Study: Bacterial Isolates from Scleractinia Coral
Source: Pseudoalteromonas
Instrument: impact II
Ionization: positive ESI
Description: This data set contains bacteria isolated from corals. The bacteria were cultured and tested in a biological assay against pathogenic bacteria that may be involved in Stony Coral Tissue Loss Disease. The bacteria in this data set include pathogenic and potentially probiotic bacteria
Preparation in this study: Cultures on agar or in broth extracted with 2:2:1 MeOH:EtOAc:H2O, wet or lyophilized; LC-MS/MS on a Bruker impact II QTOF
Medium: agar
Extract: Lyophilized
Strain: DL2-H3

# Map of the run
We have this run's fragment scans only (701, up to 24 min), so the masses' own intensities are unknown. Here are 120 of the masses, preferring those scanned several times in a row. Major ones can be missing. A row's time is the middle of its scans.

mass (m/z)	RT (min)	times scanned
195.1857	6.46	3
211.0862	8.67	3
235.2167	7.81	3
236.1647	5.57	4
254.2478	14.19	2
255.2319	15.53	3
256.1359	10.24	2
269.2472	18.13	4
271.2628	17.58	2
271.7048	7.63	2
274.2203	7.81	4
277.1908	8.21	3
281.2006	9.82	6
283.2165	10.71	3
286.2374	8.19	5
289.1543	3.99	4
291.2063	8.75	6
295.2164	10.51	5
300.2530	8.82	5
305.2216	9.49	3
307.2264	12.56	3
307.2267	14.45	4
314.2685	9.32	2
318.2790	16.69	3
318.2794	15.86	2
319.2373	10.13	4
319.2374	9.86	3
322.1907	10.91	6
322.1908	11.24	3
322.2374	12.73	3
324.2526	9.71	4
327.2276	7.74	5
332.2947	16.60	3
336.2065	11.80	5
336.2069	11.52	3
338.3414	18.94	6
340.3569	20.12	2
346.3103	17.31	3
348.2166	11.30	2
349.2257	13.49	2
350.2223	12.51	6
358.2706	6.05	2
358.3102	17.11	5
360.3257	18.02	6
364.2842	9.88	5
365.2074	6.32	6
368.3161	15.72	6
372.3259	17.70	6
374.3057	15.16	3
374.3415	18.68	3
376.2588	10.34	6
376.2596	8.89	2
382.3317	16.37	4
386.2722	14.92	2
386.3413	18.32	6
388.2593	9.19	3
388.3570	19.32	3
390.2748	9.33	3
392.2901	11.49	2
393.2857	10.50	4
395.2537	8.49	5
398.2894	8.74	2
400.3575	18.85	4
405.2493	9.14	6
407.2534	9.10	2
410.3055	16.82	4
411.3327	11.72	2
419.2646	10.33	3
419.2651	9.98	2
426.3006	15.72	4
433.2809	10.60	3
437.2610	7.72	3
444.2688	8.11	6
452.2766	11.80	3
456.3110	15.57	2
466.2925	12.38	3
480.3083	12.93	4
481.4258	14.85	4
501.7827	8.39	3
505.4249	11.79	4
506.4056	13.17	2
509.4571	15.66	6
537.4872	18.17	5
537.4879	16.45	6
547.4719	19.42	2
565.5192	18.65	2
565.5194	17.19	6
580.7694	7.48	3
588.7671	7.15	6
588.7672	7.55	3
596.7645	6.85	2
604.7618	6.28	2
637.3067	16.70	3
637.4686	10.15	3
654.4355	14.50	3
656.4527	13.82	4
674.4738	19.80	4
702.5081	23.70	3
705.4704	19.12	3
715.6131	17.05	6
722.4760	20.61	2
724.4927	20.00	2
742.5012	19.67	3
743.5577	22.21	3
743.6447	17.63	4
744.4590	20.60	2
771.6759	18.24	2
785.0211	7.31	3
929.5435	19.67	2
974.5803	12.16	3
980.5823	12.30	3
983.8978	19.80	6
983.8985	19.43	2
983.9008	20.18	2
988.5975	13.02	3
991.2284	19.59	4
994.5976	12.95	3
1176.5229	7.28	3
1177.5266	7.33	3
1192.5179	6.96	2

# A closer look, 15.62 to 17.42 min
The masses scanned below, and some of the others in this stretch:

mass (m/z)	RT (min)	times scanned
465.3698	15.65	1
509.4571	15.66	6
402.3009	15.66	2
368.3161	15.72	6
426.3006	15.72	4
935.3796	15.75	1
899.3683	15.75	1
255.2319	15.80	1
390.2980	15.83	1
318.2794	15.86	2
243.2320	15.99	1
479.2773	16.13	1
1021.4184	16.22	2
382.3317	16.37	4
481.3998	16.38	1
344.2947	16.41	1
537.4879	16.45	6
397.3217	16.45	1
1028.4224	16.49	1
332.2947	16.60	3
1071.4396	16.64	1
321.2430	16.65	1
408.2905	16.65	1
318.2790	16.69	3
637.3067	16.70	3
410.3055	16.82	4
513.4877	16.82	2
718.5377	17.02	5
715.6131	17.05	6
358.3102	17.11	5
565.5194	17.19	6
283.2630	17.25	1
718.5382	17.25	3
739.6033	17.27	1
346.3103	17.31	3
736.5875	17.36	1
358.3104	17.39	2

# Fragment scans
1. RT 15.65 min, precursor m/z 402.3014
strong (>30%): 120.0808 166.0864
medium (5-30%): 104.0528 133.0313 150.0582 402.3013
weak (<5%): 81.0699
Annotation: Likely the lipid FA 16:1 amide of phenylalanine (C25H39NO3, [M+H]+). Estimated probability 0.71.
Peak assignments:
120.0808 = C8H10N+
166.0864 = C9H12NO2+
402.3013 = C25H40NO3+ (precursor)

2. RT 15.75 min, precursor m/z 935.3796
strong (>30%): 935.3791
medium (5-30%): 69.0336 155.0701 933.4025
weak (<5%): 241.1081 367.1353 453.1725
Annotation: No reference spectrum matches. No formula scored well. Fragments with one fitting formula: 155.0701 C8H11O3+, 69.0336 C4H5O+.

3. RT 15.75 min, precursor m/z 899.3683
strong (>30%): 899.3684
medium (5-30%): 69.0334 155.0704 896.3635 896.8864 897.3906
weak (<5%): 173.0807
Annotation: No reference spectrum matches. No formula scored well. Fragments with one fitting formula: 155.0704 C8H11O3+, 69.0334 C4H5O+.

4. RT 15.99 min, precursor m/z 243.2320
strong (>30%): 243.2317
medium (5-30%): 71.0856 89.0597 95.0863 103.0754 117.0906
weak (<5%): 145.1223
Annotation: [M+H]+ of C15H30O2; probably Pentadecanoic acid, CCCCCCCCCCCCCCC(=O)O or a near isomer. Estimated probability 0.73. Likely class: Fatty Acyls.
Peak assignments:
71.0856 = C5H11+
95.0863 = C7H11+
103.0754 = C5H11O2+
117.0906 = C6H13O2+
145.1223 = C8H17O2+ (loss of C7H14)
243.2317 = C15H31O2+ (precursor)
Ranked candidates for C15H30O2 [M+H]+:
0.38 Pentadecanoic acid, CCCCCCCCCCCCCCC(=O)O
0.07 Methyl tetradecanoate, CCCCCCCCCCCCCC(=O)OC
0.55 none of these

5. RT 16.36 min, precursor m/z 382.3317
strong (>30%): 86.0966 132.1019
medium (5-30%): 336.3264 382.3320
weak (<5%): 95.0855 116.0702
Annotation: C23H44NO3+; most likely C23H43NO3 as [M+H]+. No structure assigned. Estimated probability 0.98. Likely class: Carboxylic acids and derivatives.
Peak assignments:
86.0966 = C5H12N+
95.0855 = C7H11+
116.0702 = C5H10NO2+
132.1019 = C6H14NO2+
336.3264 = C22H42NO+ (loss of CH2O2)
382.3320 = C23H44NO3+ (precursor)

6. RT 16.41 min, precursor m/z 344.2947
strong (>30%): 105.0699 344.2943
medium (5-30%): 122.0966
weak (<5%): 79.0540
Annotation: C23H38NO+; most likely C23H37NO as [M+H]+. No structure assigned. Estimated probability 0.75.
Peak assignments:
105.0699 = C8H9+
122.0966 = C8H12N+
344.2943 = C23H38NO+ (precursor)

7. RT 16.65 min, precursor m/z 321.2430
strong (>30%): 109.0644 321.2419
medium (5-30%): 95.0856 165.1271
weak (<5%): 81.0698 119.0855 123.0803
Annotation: C20H33O3+; most likely C20H32O3 as [M+H]+. No structure assigned. Estimated probability 0.82.
Peak assignments:
81.0698 = C6H9+
95.0856 = C7H11+
109.0644 = C7H9O+
119.0855 = C9H11+
123.0803 = C8H11O+
165.1271 = C11H17O+
321.2419 = C20H33O3+ (precursor)

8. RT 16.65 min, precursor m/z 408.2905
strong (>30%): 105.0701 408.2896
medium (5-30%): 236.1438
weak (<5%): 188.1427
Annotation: C27H38NO2+; most likely C27H37NO2 as [M+H]+. No structure assigned. Estimated probability 0.73.
Peak assignments:
105.0701 = C8H9+
188.1427 = C13H18N+
236.1438 = C17H18N+
408.2896 = C27H38NO2+ (precursor)

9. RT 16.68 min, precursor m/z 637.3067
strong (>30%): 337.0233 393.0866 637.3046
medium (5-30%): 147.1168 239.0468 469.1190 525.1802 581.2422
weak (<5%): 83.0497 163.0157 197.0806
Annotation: [M+H]+ of C33H50O8P2; best candidate, uncertain: CC(C)(C)c1ccc(OP2(=O)OCC3(CO2)COP(=O)(Oc2ccc(C(C)(C)C)cc2C(C)(C)C)OC3)c(C(C)(C)C)c1. Estimated probability 0.64. Likely class: Organic phosphoric acids and derivatives.
Peak assignments:
83.0497 = C5H7O+
147.1168 = C11H15+
163.0157 = C5H8O4P+
197.0806 = C10H13O4+
239.0468 = C11H12O4P+
337.0233 = C11H15O8P2+
393.0866 = C15H23O8P2+
469.1190 = C21H27O8P2+
525.1802 = C25H35O8P2+
581.2422 = C29H43O8P2+ (loss of C4H8)
637.3046 = C33H51O8P2+ (precursor)
Ranked candidates for C33H50O8P2 [M+H]+:
0.64 CC(C)(C)c1ccc(OP2(=O)OCC3(CO2)COP(=O)(Oc2ccc(C(C)(C)C)cc2C(C)(C)C)OC3)c(C(C)(C)C)c1
0.36 none of these

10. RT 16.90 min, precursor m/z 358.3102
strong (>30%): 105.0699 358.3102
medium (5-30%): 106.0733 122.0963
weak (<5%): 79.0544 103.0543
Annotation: Composition C24H40NO+; not identified further. May be an in-source fragment. Estimated probability 1.00.
Peak assignments:
79.0544 = C6H7+
103.0543 = C8H7+
105.0699 = C8H9+
122.0963 = C8H12N+
358.3102 = C24H40NO+ (precursor)

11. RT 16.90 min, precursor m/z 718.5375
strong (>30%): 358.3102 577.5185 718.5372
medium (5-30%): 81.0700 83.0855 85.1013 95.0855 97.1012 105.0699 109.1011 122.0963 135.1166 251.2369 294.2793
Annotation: Lipid: PE 34:1 (C39H76NO8P, [M+H]+). Sum composition; the individual chains are not resolved.
Peak assignments:
81.0700 = C6H9+
83.0855 = C6H11+
85.1013 = C6H13+
95.0855 = C7H11+
97.1012 = C7H13+
105.0699 = C8H9+
109.1011 = C8H13+
122.0963 = C8H12N+
135.1166 = C10H15+
251.2369 = C17H31O+
294.2793 = C19H36NO+
358.3102 = C24H40NO+
577.5185 = C37H69O4+
718.5372 = C39H77NO8P+ (precursor)

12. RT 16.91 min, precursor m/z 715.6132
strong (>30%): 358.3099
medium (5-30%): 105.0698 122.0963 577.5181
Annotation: Composition C48H79N2O2+; not identified further. Estimated probability 0.99.
Peak assignments:
105.0698 = C8H9+
122.0963 = C8H12N+
358.3099 = C24H40NO+

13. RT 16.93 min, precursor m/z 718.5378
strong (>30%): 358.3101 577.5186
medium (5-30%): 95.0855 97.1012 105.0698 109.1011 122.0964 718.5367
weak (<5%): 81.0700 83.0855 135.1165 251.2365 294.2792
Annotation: Level 3: PE 34:1 | C39H76NO8P | [M+H]+. Sum composition; the individual chains are not resolved.
Peak assignments:
81.0700 = C6H9+
83.0855 = C6H11+
95.0855 = C7H11+
97.1012 = C7H13+
105.0698 = C8H9+
109.1011 = C8H13+
122.0964 = C8H12N+
358.3101 = C24H40NO+
577.5186 = C37H69O4+
718.5367 = C39H77NO8P+ (precursor)

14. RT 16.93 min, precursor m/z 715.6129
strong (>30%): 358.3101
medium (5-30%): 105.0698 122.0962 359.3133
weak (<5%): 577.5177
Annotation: Composition C48H79N2O2+; not identified further. Estimated probability 0.99.
Peak assignments:
105.0698 = C8H9+
122.0962 = C8H12N+
358.3101 = C24H40NO+

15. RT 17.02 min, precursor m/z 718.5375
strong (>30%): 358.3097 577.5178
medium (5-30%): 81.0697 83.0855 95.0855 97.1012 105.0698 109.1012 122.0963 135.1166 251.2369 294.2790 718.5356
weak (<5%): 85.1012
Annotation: phosphatidylethanolamine; PE 34:1; C39H76NO8P; [M+H]+.
Peak assignments:
81.0697 = C6H9+
83.0855 = C6H11+
85.1012 = C6H13+
95.0855 = C7H11+
97.1012 = C7H13+
105.0698 = C8H9+
109.1012 = C8H13+
122.0963 = C8H12N+
135.1166 = C10H15+
251.2369 = C17H31O+
294.2790 = C19H36NO+
358.3097 = C24H40NO+
577.5178 = C37H69O4+
718.5356 = C39H77NO8P+ (precursor)

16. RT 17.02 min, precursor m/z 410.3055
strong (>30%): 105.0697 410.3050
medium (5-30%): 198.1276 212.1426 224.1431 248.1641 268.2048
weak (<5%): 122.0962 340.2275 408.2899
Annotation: Best ion formula, uncertain: C27H40NO2+. Estimated probability 0.82.
Peak assignments:
105.0697 = C8H9+
122.0962 = C8H12N+
198.1276 = C14H16N+
212.1426 = C15H18N+
224.1431 = C16H18N+
248.1641 = C15H22NO2+
340.2275 = C22H30NO2+ (loss of C5H10)
410.3050 = C27H40NO2+ (precursor)

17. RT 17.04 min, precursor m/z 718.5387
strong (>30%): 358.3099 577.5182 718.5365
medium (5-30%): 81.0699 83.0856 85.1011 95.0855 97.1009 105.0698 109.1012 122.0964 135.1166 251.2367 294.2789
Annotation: Level 3: PE 34:1 | C39H76NO8P | [M+H]+. Sum composition; the individual chains are not resolved.
Peak assignments:
81.0699 = C6H9+
83.0856 = C6H11+
85.1011 = C6H13+
95.0855 = C7H11+
97.1009 = C7H13+
105.0698 = C8H9+
109.1012 = C8H13+
122.0964 = C8H12N+
135.1166 = C10H15+
251.2367 = C17H31O+
294.2789 = C19H36NO+
358.3099 = C24H40NO+
577.5182 = C37H69O4+
718.5365 = C39H77NO8P+ (precursor)

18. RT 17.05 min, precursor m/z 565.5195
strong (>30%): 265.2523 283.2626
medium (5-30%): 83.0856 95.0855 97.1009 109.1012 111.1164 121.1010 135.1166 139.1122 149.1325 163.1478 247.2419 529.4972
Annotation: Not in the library, but it fragments like DG 36:2 offset by -56.0262 = -C3H4O. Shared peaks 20, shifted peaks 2. That gives C36H68O4 ([M+H]+). The formula is firmer than the structure.
Peak assignments:
83.0856 = C6H11+
95.0855 = C7H11+
97.1009 = C7H13+
109.1012 = C8H13+
111.1164 = C8H15+
121.1010 = C9H13+
135.1166 = C10H15+
139.1122 = C9H15O+
149.1325 = C11H17+
163.1478 = C12H19+
247.2419 = C18H31+
265.2523 = C18H33O+
283.2626 = C18H35O2+
529.4972 = C36H65O2+ (loss of 2 H2O)

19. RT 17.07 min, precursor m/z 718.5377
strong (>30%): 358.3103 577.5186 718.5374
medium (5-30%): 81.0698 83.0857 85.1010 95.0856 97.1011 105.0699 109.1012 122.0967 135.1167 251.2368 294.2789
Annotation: phosphatidylethanolamine; PE 34:1; C39H76NO8P; [M+H]+. Only the total of carbons and double bonds is known.
Peak assignments:
81.0698 = C6H9+
83.0857 = C6H11+
85.1010 = C6H13+
95.0856 = C7H11+
97.1011 = C7H13+
105.0699 = C8H9+
109.1012 = C8H13+
122.0967 = C8H12N+
135.1167 = C10H15+
251.2368 = C17H31O+
294.2789 = C19H36NO+
358.3103 = C24H40NO+
577.5186 = C37H69O4+
718.5374 = C39H77NO8P+ (precursor)

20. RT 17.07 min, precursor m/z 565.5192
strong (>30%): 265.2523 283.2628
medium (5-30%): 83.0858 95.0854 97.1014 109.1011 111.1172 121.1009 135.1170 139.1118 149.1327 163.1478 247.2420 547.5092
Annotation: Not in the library, but it fragments like DG 36:2 offset by -56.0262 = -C3H4O. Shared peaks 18, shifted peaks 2. So [M+H]+ of C36H68O4. The formula is firmer than the structure.
Peak assignments:
83.0858 = C6H11+
95.0854 = C7H11+
97.1014 = C7H13+
109.1011 = C8H13+
111.1172 = C8H15+
121.1009 = C9H13+
135.1170 = C10H15+
139.1118 = C9H15O+
149.1327 = C11H17+
163.1478 = C12H19+
247.2420 = C18H31+
265.2523 = C18H33O+
283.2628 = C18H35O2+
547.5092 = C36H67O3+ (loss of H2O)

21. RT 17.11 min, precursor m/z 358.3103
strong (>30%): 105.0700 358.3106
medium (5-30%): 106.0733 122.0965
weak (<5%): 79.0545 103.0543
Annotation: Composition C24H40NO+; not identified further. May be an in-source fragment. Estimated probability 1.00.
Peak assignments:
79.0545 = C6H7+
103.0543 = C8H7+
105.0700 = C8H9+
122.0965 = C8H12N+
358.3106 = C24H40NO+ (precursor)

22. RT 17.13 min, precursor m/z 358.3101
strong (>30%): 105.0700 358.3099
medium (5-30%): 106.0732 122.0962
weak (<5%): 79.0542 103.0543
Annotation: Composition C24H40NO+; not identified further. May be an in-source fragment. Estimated probability 1.00.
Peak assignments:
79.0542 = C6H7+
103.0543 = C8H7+
105.0700 = C8H9+
122.0962 = C8H12N+
358.3099 = C24H40NO+ (precursor)

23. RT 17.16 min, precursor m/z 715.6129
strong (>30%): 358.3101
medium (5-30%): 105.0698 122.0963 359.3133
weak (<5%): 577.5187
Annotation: Composition C48H79N2O2+; not identified further. Estimated probability 0.99.
Peak assignments:
105.0698 = C8H9+
122.0963 = C8H12N+
358.3101 = C24H40NO+

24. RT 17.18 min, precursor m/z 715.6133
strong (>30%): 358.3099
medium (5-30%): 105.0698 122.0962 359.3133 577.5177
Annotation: Composition C48H79N2O2+; not identified further. Estimated probability 0.99.
Peak assignments:
105.0698 = C8H9+
122.0962 = C8H12N+
358.3099 = C24H40NO+

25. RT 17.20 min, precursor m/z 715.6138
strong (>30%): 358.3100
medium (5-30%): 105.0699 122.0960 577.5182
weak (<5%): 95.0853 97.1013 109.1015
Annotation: Composition C48H79N2O2+; not identified further. Estimated probability 0.99.
Peak assignments:
95.0853 = C7H11+
105.0699 = C8H9+
122.0960 = C8H12N+
358.3100 = C24H40NO+

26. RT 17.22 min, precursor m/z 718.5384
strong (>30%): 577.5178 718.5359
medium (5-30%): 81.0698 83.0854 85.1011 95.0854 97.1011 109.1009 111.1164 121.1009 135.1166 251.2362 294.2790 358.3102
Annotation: phosphatidylethanolamine; PE 34:1; C39H76NO8P; [M+H]+. Only the total of carbons and double bonds is known.
Peak assignments:
81.0698 = C6H9+
83.0854 = C6H11+
85.1011 = C6H13+
95.0854 = C7H11+
97.1011 = C7H13+
109.1009 = C8H13+
111.1164 = C8H15+
121.1009 = C9H13+
135.1166 = C10H15+
251.2362 = C17H31O+
294.2790 = C19H36NO+
358.3102 = C24H40NO+
577.5178 = C37H69O4+
718.5359 = C39H77NO8P+ (precursor)

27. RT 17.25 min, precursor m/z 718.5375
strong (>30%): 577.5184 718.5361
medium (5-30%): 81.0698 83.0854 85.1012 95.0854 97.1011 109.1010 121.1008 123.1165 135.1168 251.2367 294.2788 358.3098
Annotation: Fragments are those of a phosphatidylethanolamine. Mass fits PE 34:1, C39H76NO8P, as [M+H]+. Sum composition; the individual chains are not resolved.
Peak assignments:
81.0698 = C6H9+
83.0854 = C6H11+
85.1012 = C6H13+
95.0854 = C7H11+
97.1011 = C7H13+
109.1010 = C8H13+
121.1008 = C9H13+
123.1165 = C9H15+
135.1168 = C10H15+
251.2367 = C17H31O+
294.2788 = C19H36NO+
358.3098 = C24H40NO+
577.5184 = C37H69O4+
718.5361 = C39H77NO8P+ (precursor)

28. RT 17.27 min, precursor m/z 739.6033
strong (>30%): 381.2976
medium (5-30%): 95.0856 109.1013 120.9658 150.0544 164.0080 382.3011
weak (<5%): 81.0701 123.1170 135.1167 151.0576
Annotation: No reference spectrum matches. No formula scored well. Fragments with one fitting formula: 109.1013 C8H13+, 95.0856 C7H11+.

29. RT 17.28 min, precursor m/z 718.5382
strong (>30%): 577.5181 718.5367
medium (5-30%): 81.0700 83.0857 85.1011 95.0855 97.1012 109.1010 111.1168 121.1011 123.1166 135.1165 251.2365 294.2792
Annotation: phosphatidylethanolamine; PE 34:1; C39H76NO8P; [M+H]+. Sum composition; the individual chains are not resolved.
Peak assignments:
81.0700 = C6H9+
83.0857 = C6H11+
85.1011 = C6H13+
95.0855 = C7H11+
97.1012 = C7H13+
109.1010 = C8H13+
111.1168 = C8H15+
121.1011 = C9H13+
123.1166 = C9H15+
135.1165 = C10H15+
251.2365 = C17H31O+
294.2792 = C19H36NO+
577.5181 = C37H69O4+
718.5367 = C39H77NO8P+ (precursor)

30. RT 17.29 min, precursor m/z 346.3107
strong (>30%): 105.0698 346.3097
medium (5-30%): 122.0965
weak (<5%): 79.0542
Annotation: C23H40NO+; most likely C23H39NO as [M+H]+. No structure assigned. Estimated probability 1.00. Likely class: Fatty Acyls.
Peak assignments:
105.0698 = C8H9+
122.0965 = C8H12N+
346.3097 = C23H40NO+ (precursor)

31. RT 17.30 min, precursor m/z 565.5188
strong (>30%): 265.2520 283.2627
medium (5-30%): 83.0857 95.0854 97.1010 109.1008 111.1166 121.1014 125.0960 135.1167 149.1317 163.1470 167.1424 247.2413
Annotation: Composition C36H69O4+; not identified further. Estimated probability 1.00.
Peak assignments:
83.0857 = C6H11+
95.0854 = C7H11+
97.1010 = C7H13+
109.1008 = C8H13+
111.1166 = C8H15+
121.1014 = C9H13+
125.0960 = C8H13O+
135.1167 = C10H15+
149.1317 = C11H17+
167.1424 = C11H19O+
247.2413 = C18H31+
265.2520 = C18H33O+
283.2627 = C18H35O2+

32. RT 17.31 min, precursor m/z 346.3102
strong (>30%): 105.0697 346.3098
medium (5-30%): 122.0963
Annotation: C23H40NO+; most likely C23H39NO as [M+H]+. No structure assigned. Estimated probability 1.00.
Peak assignments:
105.0697 = C8H9+
122.0963 = C8H12N+
346.3098 = C23H40NO+ (precursor)
Ranked candidates for C23H39NO [M+H]+:
0.05 N-(2-phenylethyl)pentadecanamide, CCCCCCCCCCCCCCC(=O)NCCc1ccccc1
0.95 none of these

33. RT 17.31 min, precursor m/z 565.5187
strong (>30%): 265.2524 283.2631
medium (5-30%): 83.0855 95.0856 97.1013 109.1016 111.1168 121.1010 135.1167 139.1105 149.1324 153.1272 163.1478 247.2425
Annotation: Composition C36H69O4+; not identified further. Estimated probability 1.00.
Peak assignments:
83.0855 = C6H11+
95.0856 = C7H11+
97.1013 = C7H13+
109.1016 = C8H13+
111.1168 = C8H15+
121.1010 = C9H13+
135.1167 = C10H15+
149.1324 = C11H17+
153.1272 = C10H17O+
163.1478 = C12H19+
247.2425 = C18H31+
265.2524 = C18H33O+
283.2631 = C18H35O2+

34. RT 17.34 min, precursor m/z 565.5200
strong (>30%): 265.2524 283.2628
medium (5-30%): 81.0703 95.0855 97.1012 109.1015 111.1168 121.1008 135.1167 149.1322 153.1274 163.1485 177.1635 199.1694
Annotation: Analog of DG 36:2; mass difference -56.0262, -C3H4O. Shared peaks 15, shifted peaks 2. Likely C36H68O4, observed as [M+H]+. Treat the relationship as a lead only.
Peak assignments:
81.0703 = C6H9+
95.0855 = C7H11+
97.1012 = C7H13+
109.1015 = C8H13+
111.1168 = C8H15+
121.1008 = C9H13+
135.1167 = C10H15+
149.1322 = C11H17+
153.1274 = C10H17O+
163.1485 = C12H19+
177.1635 = C13H21+
199.1694 = C12H23O2+
265.2524 = C18H33O+
283.2628 = C18H35O2+

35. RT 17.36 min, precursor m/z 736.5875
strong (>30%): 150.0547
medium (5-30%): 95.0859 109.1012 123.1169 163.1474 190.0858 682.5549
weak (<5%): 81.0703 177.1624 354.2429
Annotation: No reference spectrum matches. Tentative formulas, best first: C47H78NO5+ 0.75. Assuming C47H78NO5+: fragment formulas: 682.5549 C47H72NO2+, 190.0858 C11H12NO2+, 163.1474 C12H19+, 150.0547 C8H8NO2+, 123.1169 C9H15+, 109.1012 C8H13+, 95.0859 C7H11+, 81.0703 C6H9+. Mass differences fit 3 H2O to 682.5549.

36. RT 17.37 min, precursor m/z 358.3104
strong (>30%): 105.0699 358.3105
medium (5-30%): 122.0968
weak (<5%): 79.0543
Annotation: C24H40NO+; most likely C24H39NO as [M+H]+. No structure assigned. Estimated probability 0.96.
Peak assignments:
79.0543 = C6H7+
105.0699 = C8H9+
122.0968 = C8H12N+
358.3105 = C24H40NO+ (precursor)

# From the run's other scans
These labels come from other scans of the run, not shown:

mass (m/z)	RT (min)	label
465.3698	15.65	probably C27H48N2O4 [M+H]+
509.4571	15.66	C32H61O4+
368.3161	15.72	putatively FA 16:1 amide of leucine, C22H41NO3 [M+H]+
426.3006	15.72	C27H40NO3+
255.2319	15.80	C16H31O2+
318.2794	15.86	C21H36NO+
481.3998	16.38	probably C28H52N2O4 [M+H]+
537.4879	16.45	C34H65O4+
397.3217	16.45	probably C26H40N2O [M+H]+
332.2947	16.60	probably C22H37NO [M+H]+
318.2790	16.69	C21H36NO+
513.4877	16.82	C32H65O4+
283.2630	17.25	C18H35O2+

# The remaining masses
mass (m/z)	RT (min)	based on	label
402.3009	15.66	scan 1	likely FA 16:1 amide of phenylalanine, C25H39NO3 [M+H]+
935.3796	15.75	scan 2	unknown
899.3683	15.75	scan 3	unknown
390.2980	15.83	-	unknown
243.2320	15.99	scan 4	likely Pentadecanoic acid or an isomer, C15H30O2 [M+H]+
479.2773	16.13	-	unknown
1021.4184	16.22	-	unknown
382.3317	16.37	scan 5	probably C23H43NO3 [M+H]+
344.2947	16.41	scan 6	probably C23H37NO [M+H]+
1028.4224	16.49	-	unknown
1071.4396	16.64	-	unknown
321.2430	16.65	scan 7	probably C20H32O3 [M+H]+
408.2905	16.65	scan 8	probably C27H37NO2 [M+H]+
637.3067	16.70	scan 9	tentatively CC(C)(C)c1ccc(OP2(=O)OCC3(CO2)COP(=O)(Oc2ccc(C(C)(C)C)cc2C(C)(C)C)OC3)c(C(C)(C)C)c1, C33H50O8P2 [M+H]+, usually a lab contaminant
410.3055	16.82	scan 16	tentatively C27H40NO2+
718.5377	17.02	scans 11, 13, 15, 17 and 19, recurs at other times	PE 34:1, C39H76NO8P [M+H]+ (perhaps background, or a peak's tail)
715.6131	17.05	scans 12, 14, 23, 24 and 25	C48H79N2O2+
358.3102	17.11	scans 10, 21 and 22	C24H40NO+
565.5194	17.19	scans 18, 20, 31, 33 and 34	probably C36H68O4 [M+H]+
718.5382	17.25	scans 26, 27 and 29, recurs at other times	PE 34:1, C39H76NO8P [M+H]+ (perhaps background, or a peak's tail)
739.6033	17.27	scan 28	unknown
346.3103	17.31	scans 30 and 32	probably C23H39NO [M+H]+
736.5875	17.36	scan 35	unknown
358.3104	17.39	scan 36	probably C24H39NO [M+H]+